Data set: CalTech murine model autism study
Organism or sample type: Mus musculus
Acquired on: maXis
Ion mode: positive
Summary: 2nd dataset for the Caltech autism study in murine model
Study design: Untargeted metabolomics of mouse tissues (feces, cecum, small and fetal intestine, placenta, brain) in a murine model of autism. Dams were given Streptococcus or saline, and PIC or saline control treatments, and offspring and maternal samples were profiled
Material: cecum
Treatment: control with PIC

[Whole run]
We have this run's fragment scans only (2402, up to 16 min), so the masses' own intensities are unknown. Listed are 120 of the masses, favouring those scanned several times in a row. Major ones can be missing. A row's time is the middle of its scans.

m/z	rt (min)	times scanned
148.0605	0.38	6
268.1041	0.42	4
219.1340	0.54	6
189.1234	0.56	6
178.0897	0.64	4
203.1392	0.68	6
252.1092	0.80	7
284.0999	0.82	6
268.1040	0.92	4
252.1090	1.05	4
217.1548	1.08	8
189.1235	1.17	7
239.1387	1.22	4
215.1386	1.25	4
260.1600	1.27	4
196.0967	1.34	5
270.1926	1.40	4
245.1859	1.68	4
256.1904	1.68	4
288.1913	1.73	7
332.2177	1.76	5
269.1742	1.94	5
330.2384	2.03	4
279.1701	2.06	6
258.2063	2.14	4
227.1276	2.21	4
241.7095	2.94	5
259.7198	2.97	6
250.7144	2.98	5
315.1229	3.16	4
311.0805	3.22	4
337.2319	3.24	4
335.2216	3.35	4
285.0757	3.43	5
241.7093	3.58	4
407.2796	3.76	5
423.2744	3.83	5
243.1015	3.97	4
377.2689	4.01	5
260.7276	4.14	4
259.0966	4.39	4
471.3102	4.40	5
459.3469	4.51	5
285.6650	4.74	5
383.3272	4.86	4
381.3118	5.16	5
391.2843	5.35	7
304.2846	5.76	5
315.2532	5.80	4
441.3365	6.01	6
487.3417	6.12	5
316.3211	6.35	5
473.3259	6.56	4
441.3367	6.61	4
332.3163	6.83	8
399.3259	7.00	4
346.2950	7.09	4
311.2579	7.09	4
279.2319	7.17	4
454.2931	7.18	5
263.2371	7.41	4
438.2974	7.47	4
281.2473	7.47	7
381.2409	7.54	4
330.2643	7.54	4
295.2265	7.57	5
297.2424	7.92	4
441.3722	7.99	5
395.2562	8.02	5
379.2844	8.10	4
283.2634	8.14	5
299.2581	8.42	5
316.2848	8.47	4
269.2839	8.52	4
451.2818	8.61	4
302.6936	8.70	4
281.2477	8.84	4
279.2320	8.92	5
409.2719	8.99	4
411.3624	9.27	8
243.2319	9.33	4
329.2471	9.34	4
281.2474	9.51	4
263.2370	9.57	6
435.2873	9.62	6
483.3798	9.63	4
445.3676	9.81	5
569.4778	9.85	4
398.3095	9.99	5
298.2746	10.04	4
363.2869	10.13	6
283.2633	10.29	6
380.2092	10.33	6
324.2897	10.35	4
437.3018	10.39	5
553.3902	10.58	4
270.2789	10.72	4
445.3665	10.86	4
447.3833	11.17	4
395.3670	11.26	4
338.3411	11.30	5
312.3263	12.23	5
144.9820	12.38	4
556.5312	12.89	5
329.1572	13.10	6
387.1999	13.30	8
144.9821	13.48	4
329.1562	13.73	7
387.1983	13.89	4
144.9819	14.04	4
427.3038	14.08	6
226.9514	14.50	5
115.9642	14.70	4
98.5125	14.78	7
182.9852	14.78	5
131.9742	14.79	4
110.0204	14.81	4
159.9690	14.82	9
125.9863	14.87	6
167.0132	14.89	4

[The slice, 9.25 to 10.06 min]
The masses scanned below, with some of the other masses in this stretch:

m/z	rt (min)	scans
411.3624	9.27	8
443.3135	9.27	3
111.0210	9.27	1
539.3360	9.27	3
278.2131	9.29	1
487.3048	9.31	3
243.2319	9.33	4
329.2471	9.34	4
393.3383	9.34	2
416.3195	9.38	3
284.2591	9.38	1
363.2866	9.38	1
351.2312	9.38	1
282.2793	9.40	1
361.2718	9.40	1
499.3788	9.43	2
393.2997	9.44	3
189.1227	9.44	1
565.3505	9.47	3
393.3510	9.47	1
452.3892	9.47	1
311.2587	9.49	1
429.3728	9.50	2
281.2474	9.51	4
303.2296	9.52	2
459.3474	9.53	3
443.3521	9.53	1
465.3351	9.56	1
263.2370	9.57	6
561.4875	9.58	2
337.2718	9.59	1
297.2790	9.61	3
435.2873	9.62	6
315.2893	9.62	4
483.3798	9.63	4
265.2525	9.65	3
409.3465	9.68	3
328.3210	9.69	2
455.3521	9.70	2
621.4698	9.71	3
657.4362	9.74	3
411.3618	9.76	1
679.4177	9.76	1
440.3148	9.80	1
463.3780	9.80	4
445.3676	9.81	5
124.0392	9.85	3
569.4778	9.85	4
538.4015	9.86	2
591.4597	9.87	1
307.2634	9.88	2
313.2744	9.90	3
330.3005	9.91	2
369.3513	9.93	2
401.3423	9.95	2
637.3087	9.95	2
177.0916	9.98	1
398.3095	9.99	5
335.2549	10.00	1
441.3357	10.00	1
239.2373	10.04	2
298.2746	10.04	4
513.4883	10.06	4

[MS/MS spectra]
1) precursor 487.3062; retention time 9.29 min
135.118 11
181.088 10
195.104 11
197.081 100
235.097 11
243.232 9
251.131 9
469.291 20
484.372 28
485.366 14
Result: Ion formula probably C29H43O6+. Estimated probability 0.81.
Peaks:
197.081 = C10H13O4+
235.097 = C13H15O4+
243.232 = C15H31O2+
469.291 = C29H41O5+ (H2O lost)

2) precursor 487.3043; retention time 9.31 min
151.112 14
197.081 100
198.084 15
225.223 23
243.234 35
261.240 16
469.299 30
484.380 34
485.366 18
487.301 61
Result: Ion formula probably C29H43O6+. Estimated probability 0.86.
Peaks:
151.112 = C10H15O+
197.081 = C10H13O4+
225.223 = C15H29O+
243.234 = C15H31O2+
261.240 = C15H33O3+
487.301 = C29H43O6+ precursor

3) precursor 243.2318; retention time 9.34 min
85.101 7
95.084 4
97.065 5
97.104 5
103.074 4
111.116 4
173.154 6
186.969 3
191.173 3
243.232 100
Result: C15H31O2+; most likely C15H30O2 as [M+H]+. No structure assigned. Estimated probability 0.92.
Possible structures for C15H30O2 [M+H]+ (probability):
Methyl tetradecanoate, CCCCCCCCCCCCCC(=O)OC, p=38%
Tridecyl acetate, CCCCCCCCCCCCCOC(C)=O, p=5%
2-Methylbutyl decanoate, CCCCCCCCCC(=O)OCC(C)CC, p=4%
other, p=53%
Peaks:
85.101 = C6H13+
97.065 = C6H9O+
103.074 = C5H11O2+
111.116 = C8H15+
173.154 = C10H21O2+ (C5H10 lost)
243.232 = C15H31O2+ precursor

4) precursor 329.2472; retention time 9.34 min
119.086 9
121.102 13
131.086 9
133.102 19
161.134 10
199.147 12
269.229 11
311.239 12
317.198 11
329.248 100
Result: The ion is C22H33O2+. Estimated probability 1.00.
Peaks:
119.086 = C9H11+
121.102 = C9H13+
131.086 = C10H11+
133.102 = C10H13+
161.134 = C12H17+
199.147 = C15H19+
311.239 = C22H31O+ (H2O lost)
329.248 = C22H33O2+ precursor

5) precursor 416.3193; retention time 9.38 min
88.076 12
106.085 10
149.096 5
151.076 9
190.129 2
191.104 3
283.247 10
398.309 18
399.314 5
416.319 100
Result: Mass differences fit H2O to 398.309. Candidate ion formulas, none certain: C23H46NO3S+, score 0.76. The first would be C23H45NO3S as [M+H]+. Assuming C23H46NO3S+: fragments: 398.309 C23H44NO2S+, 283.247 C18H35S+, 151.076 C9H11O2+, 149.096 C10H13O+, 106.085 C4H12NO2+, 88.076 C4H10NO+.

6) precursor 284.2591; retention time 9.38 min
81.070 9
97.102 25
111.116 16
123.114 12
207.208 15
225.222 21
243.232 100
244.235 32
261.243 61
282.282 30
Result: The ion is C17H34NO2+. This scan alone may not settle the call. Estimated probability 0.92.
Peaks:
81.070 = C6H9+
97.102 = C7H13+
111.116 = C8H15+
225.222 = C15H29O+ (C2H5NO lost)
243.232 = C15H31O2+ (C2H3N lost)

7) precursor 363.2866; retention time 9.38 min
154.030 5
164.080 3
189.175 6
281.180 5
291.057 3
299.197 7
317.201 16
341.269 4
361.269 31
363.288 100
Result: Not annotated.

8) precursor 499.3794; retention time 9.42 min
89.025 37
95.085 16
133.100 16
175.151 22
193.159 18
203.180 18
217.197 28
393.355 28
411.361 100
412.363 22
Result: The ion is C32H51O4+. Estimated probability 0.97.
Peaks:
89.025 = C3H5O3+
95.085 = C7H11+
133.100 = C10H13+
193.159 = C13H21O+
203.180 = C15H23+
217.197 = C16H25+
393.355 = C29H45+
411.361 = C29H47O+ (C3H4O3 lost)

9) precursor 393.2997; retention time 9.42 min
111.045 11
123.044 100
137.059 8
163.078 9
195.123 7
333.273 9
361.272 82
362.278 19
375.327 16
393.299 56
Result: C24H41O4+; most likely C24H40O4 as [M+H]+. No structure assigned. Estimated probability 0.88.
Possible structures for C24H40O4 [M+H]+ (probability):
COC(=O)CCCCCCCCCCCCCCCCc1cc(O)cc(O)c1 (in silico), p=13%
other, p=87%
Peaks:
111.045 = C6H7O2+
123.044 = C7H7O2+
137.059 = C8H9O2+
361.272 = C23H37O3+ (CH4O lost)
393.299 = C24H41O4+ precursor

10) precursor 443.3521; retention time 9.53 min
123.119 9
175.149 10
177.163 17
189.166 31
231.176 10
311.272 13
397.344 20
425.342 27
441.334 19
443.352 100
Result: The ion is C29H47O3+.

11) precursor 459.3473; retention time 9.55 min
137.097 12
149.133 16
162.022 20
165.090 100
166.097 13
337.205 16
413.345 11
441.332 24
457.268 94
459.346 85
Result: C29H47O4+; most likely C29H46O4 as [M+H]+. No structure assigned.

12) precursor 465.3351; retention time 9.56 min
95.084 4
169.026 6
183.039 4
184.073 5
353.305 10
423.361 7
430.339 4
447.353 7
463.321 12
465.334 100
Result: Unassigned.

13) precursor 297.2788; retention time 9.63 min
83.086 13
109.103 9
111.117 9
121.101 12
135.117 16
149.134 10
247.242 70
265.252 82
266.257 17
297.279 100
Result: The ion is C19H37O2+. Estimated probability 1.00. Class: Fatty Acyls.
Peaks:
83.086 = C6H11+
111.117 = C8H15+
121.101 = C9H13+
135.117 = C10H15+
247.242 = C18H31+
265.252 = C18H33O+ (CH4O lost)
297.279 = C19H37O2+ precursor

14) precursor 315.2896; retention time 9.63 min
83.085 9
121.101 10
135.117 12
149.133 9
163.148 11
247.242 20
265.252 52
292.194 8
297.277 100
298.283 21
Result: C19H39O3+; most likely C19H38O3 as [M+H]+. No structure assigned. Estimated probability 0.98. Class: Fatty Acyls.
Peaks:
83.085 = C6H11+
121.101 = C9H13+
135.117 = C10H15+
149.133 = C11H17+
163.148 = C12H19+
247.242 = C18H31+
265.252 = C18H33O+
297.277 = C19H37O2+ (H2O lost)

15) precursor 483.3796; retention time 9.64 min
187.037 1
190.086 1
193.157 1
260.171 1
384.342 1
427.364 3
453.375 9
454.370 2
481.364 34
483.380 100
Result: Ion formula probably C30H52NaO3+. This scan alone may not settle the call.

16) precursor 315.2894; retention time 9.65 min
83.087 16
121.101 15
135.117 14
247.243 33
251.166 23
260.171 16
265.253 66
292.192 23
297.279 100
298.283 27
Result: C19H39O3+; most likely C19H38O3 as [M+H]+. No structure assigned. Estimated probability 0.97.
Peaks:
83.087 = C6H11+
121.101 = C9H13+
135.117 = C10H15+
247.243 = C18H31+
265.253 = C18H33O+
297.279 = C19H37O2+ (H2O lost)

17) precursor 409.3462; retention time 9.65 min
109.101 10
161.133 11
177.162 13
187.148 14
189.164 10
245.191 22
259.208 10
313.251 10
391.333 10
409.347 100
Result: The ion is C29H45O+. Estimated probability 0.98.
Possible structures for C29H44O [M+H]+ (probability):
24-Norursa-3,12-dien-11-one, CC1=CCCC2(C)C1CCC1(C)C2C(=O)C=C2C3C(C)C(C)CCC3(C)CCC21C, p=19%
CC1CCC2(C)CCC3(C)C(=CC=C4C5(C)CCC(=O)C(C)C5CCC43C)C2C1C (in silico), p=4%
other, p=77%
Peaks:
109.101 = C8H13+
161.133 = C12H17+
187.148 = C14H19+
189.164 = C14H21+
245.191 = C17H25O+
313.251 = C22H33O+ (C7H12 lost)
391.333 = C29H43+ (H2O lost)
409.347 = C29H45O+ precursor

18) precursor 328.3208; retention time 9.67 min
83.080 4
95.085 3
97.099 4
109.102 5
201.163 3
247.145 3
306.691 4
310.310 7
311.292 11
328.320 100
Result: The ion is C20H42NO2+.

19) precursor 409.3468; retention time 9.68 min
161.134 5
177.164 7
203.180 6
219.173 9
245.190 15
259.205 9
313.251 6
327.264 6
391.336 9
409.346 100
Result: The ion is C29H45O+. Estimated probability 0.99.
Peaks:
177.164 = C13H21+
203.180 = C15H23+
219.173 = C15H23O+
245.190 = C17H25O+
259.205 = C18H27O+
313.251 = C22H33O+ (C7H12 lost)
391.336 = C29H43+ (H2O lost)
409.346 = C29H45O+ precursor

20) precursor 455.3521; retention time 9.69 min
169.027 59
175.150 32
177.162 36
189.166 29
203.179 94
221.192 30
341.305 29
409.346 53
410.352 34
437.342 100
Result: The ion is C30H47O3+. Estimated probability 1.00.
Possible structures (probability):
Betulonic acid, C=C(C)C1CCC2(C(=O)O)CCC3(C)C(CCC4C5(C)CCC(=O)C(C)(C)C5CCC43C)C12 as [M+H]+, p=16%
oleanonic acid, CC1(C)CCC2(C(=O)O)CCC3(C)C(=CCC4C5(C)CCC(=O)C(C)(C)C5CCC43C)C2C1 as [M+H]+, p=10%
Hederagenin, CC1(C)CCC2(C(=O)O)CCC3(C)C(=CCC4C5(C)CCC(O)C(C)(CO)C5CCC43C)C2C1 as [M+H-H2O]+, p=7%
Ursonic acid, CC1CCC2(C(=O)O)CCC3(C)C(=CCC4C5(C)CCC(=O)C(C)(C)C5CCC43C)C2C1C as [M+H]+, p=4%
3-oxo-12-oleanen-28-oic acid, CC1(C)CCC2(C(=O)O)CCC3(C)C(=CCC4C5(C)CC(=O)CC(C)(C)C5CCC43C)C2C1 as [M+H]+, p=3%
other, p=60%
Peaks:
203.179 = C15H23+
221.192 = C15H25O+
341.305 = C21H41O3+
409.346 = C29H45O+ (CH2O2 lost)
437.342 = C30H45O2+ (H2O lost)

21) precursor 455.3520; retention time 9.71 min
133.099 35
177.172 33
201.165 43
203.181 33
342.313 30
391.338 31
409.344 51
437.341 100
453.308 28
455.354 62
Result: The ion is C30H47O3+.

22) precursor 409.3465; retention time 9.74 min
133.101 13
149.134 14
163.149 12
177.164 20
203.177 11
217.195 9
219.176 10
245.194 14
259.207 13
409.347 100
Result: The ion is C29H45O+. Estimated probability 0.99.
Peaks:
133.101 = C10H13+
149.134 = C11H17+
163.149 = C12H19+
177.164 = C13H21+
217.195 = C16H25+
219.176 = C15H23O+
259.207 = C18H27O+
409.347 = C29H45O+ precursor

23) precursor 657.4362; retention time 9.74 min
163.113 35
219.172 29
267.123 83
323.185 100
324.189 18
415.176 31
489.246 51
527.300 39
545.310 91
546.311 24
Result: [M+H]+ of C39H60O8; best candidate, uncertain: CC(C)(C)c1cc(CCC(=O)OCC(CO)(CO)COC(=O)CCc2cc(C(C)(C)C)c(O)c(C(C)(C)C)c2)cc(C(C)(C)C)c1O. Estimated probability 0.58.
Possible structures for C39H60O8 [M+H]+ (probability):
CC(C)(C)c1cc(CCC(=O)OCC(CO)(CO)COC(=O)CCc2cc(C(C)(C)C)c(O)c(C(C)(C)C)c2)cc(C(C)(C)C)c1O, p=58%
CC(C)(C)c1cc(CCC(=O)OCC(C)(COC(=O)CCc2cc(C(C)(C)C)c(O)c(C(C)(C)C)c2)C(O)O)cc(C(C)(C)C)c1O, p=4%
other, p=38%
Peaks:
163.113 = C11H15O+
267.123 = C14H19O5+
323.185 = C18H27O5+
415.176 = C23H27O7+
489.246 = C27H37O8+
527.300 = C31H43O7+
545.310 = C31H45O8+

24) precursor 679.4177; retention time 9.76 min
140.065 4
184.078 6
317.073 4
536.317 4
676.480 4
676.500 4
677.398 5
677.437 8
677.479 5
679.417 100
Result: Elutes with scan 23, and together they fit one molecule, C39H60O8, as [M+H]+ there and [M+Na]+ here. That would make the ion C39H60NaO8+.

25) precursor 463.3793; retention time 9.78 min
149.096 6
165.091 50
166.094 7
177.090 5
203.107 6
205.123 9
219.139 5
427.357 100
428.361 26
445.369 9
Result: The ion is C29H51O4+. Estimated probability 1.00.
Peaks:
149.096 = C10H13O+
165.091 = C10H13O2+
177.090 = C11H13O2+
203.107 = C13H15O2+
205.123 = C13H17O2+
219.139 = C14H19O2+
427.357 = C29H47O2+ (2 H2O lost)
445.369 = C29H49O3+ (H2O lost)

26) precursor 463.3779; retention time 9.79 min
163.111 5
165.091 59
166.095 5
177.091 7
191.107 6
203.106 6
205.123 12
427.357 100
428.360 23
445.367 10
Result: The ion is C29H51O4+. Estimated probability 1.00.
Peaks:
163.111 = C11H15O+
165.091 = C10H13O2+
177.091 = C11H13O2+
191.107 = C12H15O2+
203.106 = C13H15O2+
205.123 = C13H17O2+
427.357 = C29H47O2+ (2 H2O lost)
445.367 = C29H49O3+ (H2O lost)

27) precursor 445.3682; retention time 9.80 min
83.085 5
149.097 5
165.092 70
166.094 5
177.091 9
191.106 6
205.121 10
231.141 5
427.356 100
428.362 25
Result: The ion is C29H49O3+. Estimated probability 1.00.
Peaks:
83.085 = C6H11+
149.097 = C10H13O+
165.092 = C10H13O2+
177.091 = C11H13O2+
191.106 = C12H15O2+
205.121 = C13H17O2+
427.356 = C29H47O2+ (H2O lost)

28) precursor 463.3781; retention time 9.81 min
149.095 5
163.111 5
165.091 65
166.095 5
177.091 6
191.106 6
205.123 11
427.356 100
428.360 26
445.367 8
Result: The ion is C29H51O4+. Estimated probability 1.00.
Peaks:
149.095 = C10H13O+
163.111 = C11H15O+
165.091 = C10H13O2+
177.091 = C11H13O2+
191.106 = C12H15O2+
205.123 = C13H17O2+
427.356 = C29H47O2+ (2 H2O lost)
445.367 = C29H49O3+ (H2O lost)

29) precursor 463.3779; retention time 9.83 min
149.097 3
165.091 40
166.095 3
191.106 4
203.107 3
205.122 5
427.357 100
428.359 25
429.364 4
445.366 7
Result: The ion is C29H51O4+. Estimated probability 1.00.
Peaks:
165.091 = C10H13O2+
191.106 = C12H15O2+
205.122 = C13H17O2+
427.357 = C29H47O2+ (2 H2O lost)
445.366 = C29H49O3+ (H2O lost)

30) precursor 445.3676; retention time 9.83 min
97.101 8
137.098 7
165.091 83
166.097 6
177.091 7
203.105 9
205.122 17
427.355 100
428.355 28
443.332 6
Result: The ion is C29H49O3+. Estimated probability 1.00. Class: Prenol lipids.
Possible structures for C29H48O3 [M+H]+ (probability):
Cc1c(C)c2c(c(C)c1O)CCC(C)(CCCC(C)CCCC(C)CCCC(C)C=O)O2 (in silico), p=9%
CC(C)=CCCC(C)CCCC(C)CCCC(C)(O)CCC1=C(C)C(=O)C(C)=C(C)C1=O, p=3%
other, p=88%
Peaks:
97.101 = C7H13+
165.091 = C10H13O2+
177.091 = C11H13O2+
203.105 = C13H15O2+
205.122 = C13H17O2+
427.355 = C29H47O2+ (H2O lost)

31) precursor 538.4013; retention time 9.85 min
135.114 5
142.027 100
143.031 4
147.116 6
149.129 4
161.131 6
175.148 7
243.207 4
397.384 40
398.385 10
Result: C31H57NO4P+; most likely C31H56NO4P as [M+H]+. No structure assigned. Estimated probability 0.74. Class: Steroids and steroid derivatives.
Peaks:
142.027 = C2H9NO4P+
147.116 = C11H15+
161.131 = C12H17+
175.148 = C13H19+
397.384 = C29H49+

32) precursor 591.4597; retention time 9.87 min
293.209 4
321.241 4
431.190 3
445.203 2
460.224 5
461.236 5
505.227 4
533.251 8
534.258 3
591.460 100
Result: Ion formula probably C34H64NaO6+.

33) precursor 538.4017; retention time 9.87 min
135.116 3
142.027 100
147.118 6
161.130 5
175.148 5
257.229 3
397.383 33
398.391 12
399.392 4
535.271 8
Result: C31H57NO4P+; most likely C31H56NO4P as [M+H]+. No structure assigned. Estimated probability 0.73. Class: Steroids and steroid derivatives.
Peaks:
142.027 = C2H9NO4P+
147.118 = C11H15+
175.148 = C13H19+
397.383 = C29H49+

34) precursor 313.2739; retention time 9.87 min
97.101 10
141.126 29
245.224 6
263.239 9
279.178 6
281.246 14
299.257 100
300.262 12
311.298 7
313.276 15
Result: C19H37O3+; most likely C19H36O3 as [M+H]+. No structure assigned. Estimated probability 0.83.
Possible structures for C19H36O3 [M+H]+ (probability):
Methyl 12-oxooctadecanoate, CCCCCCC(=O)CCCCCCCCCCC(=O)OC, p=4%
Methyl 16-oxooctadecanoate, CCC(=O)CCCCCCCCCCCCCCC(=O)OC, p=4%
methyl 15-oxooctadecanoate, CCCC(=O)CCCCCCCCCCCCCC(=O)OC, p=3%
methyl 17-oxooctadecanoate, COC(=O)CCCCCCCCCCCCCCCC(C)=O, p=3%
other, p=86%
Peaks:
97.101 = C7H13+
245.224 = C18H29+
263.239 = C18H31O+
281.246 = C18H33O2+ (CH4O lost)
299.257 = C18H35O3+ (CH2 lost)
313.276 = C19H37O3+ precursor

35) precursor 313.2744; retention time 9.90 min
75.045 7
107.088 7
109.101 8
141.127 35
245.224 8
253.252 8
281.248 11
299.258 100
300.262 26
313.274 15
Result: C19H37O3+; most likely C19H36O3 as [M+H]+. No structure assigned. Estimated probability 0.92.
Peaks:
75.045 = C3H7O2+
109.101 = C8H13+
141.127 = C9H17O+
253.252 = C17H33O+ (C2H4O2 lost)
281.248 = C18H33O2+ (CH4O lost)
299.258 = C18H35O3+ (CH2 lost)
313.274 = C19H37O3+ precursor

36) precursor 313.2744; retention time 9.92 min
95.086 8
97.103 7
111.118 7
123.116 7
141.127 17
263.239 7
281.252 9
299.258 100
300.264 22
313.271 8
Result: C19H37O3+; most likely C19H36O3 as [M+H]+. No structure assigned. Estimated probability 0.93.
Peaks:
95.086 = C7H11+
111.118 = C8H15+
123.116 = C9H15+
141.127 = C9H17O+
263.239 = C18H31O+
299.258 = C18H35O3+ (CH2 lost)
313.271 = C19H37O3+ precursor

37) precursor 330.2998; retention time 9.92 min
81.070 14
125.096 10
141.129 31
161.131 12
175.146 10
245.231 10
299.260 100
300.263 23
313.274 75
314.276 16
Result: Appears at about the same time as scan 34, and the two masses fit one molecule, C19H36O3, as [M+H]+ there and [M+NH4]+ here. The ion is then C19H40NO3+.
Possible structures for C19H36O3 [M+NH4]+ (probability):
Methyl 10-oxooctadecanoate, CCCCCCCCC(=O)CCCCCCCCC(=O)OC, p=6%
Methyl 13-oxostearate, CCCCCC(=O)CCCCCCCCCCCC(=O)OC, p=5%
other, p=89%
Peaks:
81.070 = C6H9+
125.096 = C8H13O+
161.131 = C12H17+
299.260 = C18H35O3+ (CH5N lost)
313.274 = C19H37O3+ (NH3 lost)

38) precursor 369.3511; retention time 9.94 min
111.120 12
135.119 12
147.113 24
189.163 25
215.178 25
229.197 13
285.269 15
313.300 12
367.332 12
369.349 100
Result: The ion is C27H45+.

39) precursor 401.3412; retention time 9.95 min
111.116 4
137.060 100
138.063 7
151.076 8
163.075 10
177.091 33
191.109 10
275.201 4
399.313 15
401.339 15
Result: The ion is C27H45O2+. Estimated probability 0.99.
Peaks:
111.116 = C8H15+
137.060 = C8H9O2+
151.076 = C9H11O2+
163.075 = C10H11O2+
177.091 = C11H13O2+
275.201 = C18H27O2+
401.339 = C27H45O2+ precursor

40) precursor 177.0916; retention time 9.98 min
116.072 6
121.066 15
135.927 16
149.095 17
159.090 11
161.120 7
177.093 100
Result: C11H13O2+; most likely C11H12O2 as [M+H]+. No structure assigned.

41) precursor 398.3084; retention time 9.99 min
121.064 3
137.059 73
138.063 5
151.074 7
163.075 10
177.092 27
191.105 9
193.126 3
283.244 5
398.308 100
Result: Candidate ion formulas, none certain: C26H40NO2+, score 0.21.

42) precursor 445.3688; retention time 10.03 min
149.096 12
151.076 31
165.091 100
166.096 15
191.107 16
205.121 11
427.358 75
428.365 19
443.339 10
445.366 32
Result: The ion is C29H49O3+. Estimated probability 1.00.
Peaks:
149.096 = C10H13O+
151.076 = C9H11O2+
165.091 = C10H13O2+
191.107 = C12H15O2+
205.121 = C13H17O2+
427.358 = C29H47O2+ (H2O lost)
445.366 = C29H49O3+ precursor

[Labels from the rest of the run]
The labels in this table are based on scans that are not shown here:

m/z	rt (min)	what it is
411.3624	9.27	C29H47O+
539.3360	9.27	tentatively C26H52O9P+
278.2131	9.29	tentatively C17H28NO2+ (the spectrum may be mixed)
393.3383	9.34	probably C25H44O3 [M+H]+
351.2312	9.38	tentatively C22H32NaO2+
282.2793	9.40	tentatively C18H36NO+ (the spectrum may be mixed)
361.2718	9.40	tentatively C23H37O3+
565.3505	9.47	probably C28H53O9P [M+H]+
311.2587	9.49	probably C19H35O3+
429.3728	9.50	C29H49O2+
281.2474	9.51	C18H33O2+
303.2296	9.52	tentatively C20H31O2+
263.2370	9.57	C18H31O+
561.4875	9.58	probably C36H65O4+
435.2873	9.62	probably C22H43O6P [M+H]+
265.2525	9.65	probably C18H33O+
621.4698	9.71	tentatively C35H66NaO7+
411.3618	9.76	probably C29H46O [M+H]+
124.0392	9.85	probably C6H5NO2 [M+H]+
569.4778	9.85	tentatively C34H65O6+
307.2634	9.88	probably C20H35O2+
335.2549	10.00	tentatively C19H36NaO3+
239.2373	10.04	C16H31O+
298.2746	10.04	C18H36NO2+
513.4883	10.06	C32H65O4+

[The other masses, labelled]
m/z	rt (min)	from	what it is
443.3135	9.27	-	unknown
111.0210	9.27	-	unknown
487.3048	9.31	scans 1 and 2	tentatively C29H43O6+
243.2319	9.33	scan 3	probably C15H30O2 [M+H]+
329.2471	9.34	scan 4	C22H33O2+
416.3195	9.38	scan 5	unknown
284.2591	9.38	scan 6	probably C17H34NO2+
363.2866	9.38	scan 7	unknown
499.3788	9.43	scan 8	C32H51O4+
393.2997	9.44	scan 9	probably C24H40O4 [M+H]+
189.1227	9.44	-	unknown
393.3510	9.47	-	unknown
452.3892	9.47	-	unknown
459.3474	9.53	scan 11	probably C29H46O4 [M+H]+
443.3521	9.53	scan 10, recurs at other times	probably C29H47O3+ (perhaps background, or a peak's tail)
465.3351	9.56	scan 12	unknown
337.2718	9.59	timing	probably [M+Na]+ of the molecule that gives 315.2893 (C19H38O3)
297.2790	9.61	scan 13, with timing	probably [M+H-H2O]+ of the molecule that gives 315.2893 (C19H38O3)
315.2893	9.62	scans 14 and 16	probably C19H38O3 [M+H]+
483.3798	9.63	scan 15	tentatively C30H52NaO3+
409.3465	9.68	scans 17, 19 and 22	C29H45O+
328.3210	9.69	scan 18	probably C20H42NO2+
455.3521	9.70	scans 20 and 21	C30H47O3+
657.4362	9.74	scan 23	tentatively CC(C)(C)c1cc(CCC(=O)OCC(CO)(CO)COC(=O)CCc2cc(C(C)(C)C)c(O)c(C(C)(C)C)c2)cc(C(C)(C)C)c1O, C39H60O8 [M+H]+, usually a lab contaminant
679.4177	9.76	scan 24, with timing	probably [M+Na]+ of the molecule that gives 657.4362 (C39H60O8), usually a lab contaminant
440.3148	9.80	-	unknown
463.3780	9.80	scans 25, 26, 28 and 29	C29H51O4+
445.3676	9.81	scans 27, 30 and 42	C29H49O3+
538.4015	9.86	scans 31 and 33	probably C31H56NO4P [M+H]+
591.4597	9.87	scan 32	tentatively C34H64NaO6+
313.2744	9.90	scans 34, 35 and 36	probably C19H36O3 [M+H]+
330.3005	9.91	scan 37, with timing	probably [M+NH4]+ of the molecule that gives 313.2744 (C19H36O3)
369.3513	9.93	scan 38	probably C27H45+
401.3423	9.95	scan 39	C27H45O2+
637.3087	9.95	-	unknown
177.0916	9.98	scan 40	probably C11H12O2 [M+H]+
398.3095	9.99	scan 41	unknown
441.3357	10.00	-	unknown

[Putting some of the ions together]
- At 9.62 min, 3 masses probably come from one molecule, C19H38O3: 315.2893 [M+H]+, 337.2718 [M+Na]+ and 297.2790 [M+H-H2O]+.
- At 9.74 min, 2 masses probably come from one molecule, tentatively CC(C)(C)c1cc(CCC(=O)OCC(CO)(CO)COC(=O)CCc2cc(C(C)(C)C)c(O)c(C(C)(C)C)c2)cc(C(C)(C)C)c1O (C39H60O8), usually a lab contaminant: 657.4362 [M+H]+ and 679.4177 [M+Na]+.
- At 9.90 min, 2 masses probably come from one molecule, C19H36O3: 313.2744 [M+H]+ and 330.3005 [M+NH4]+.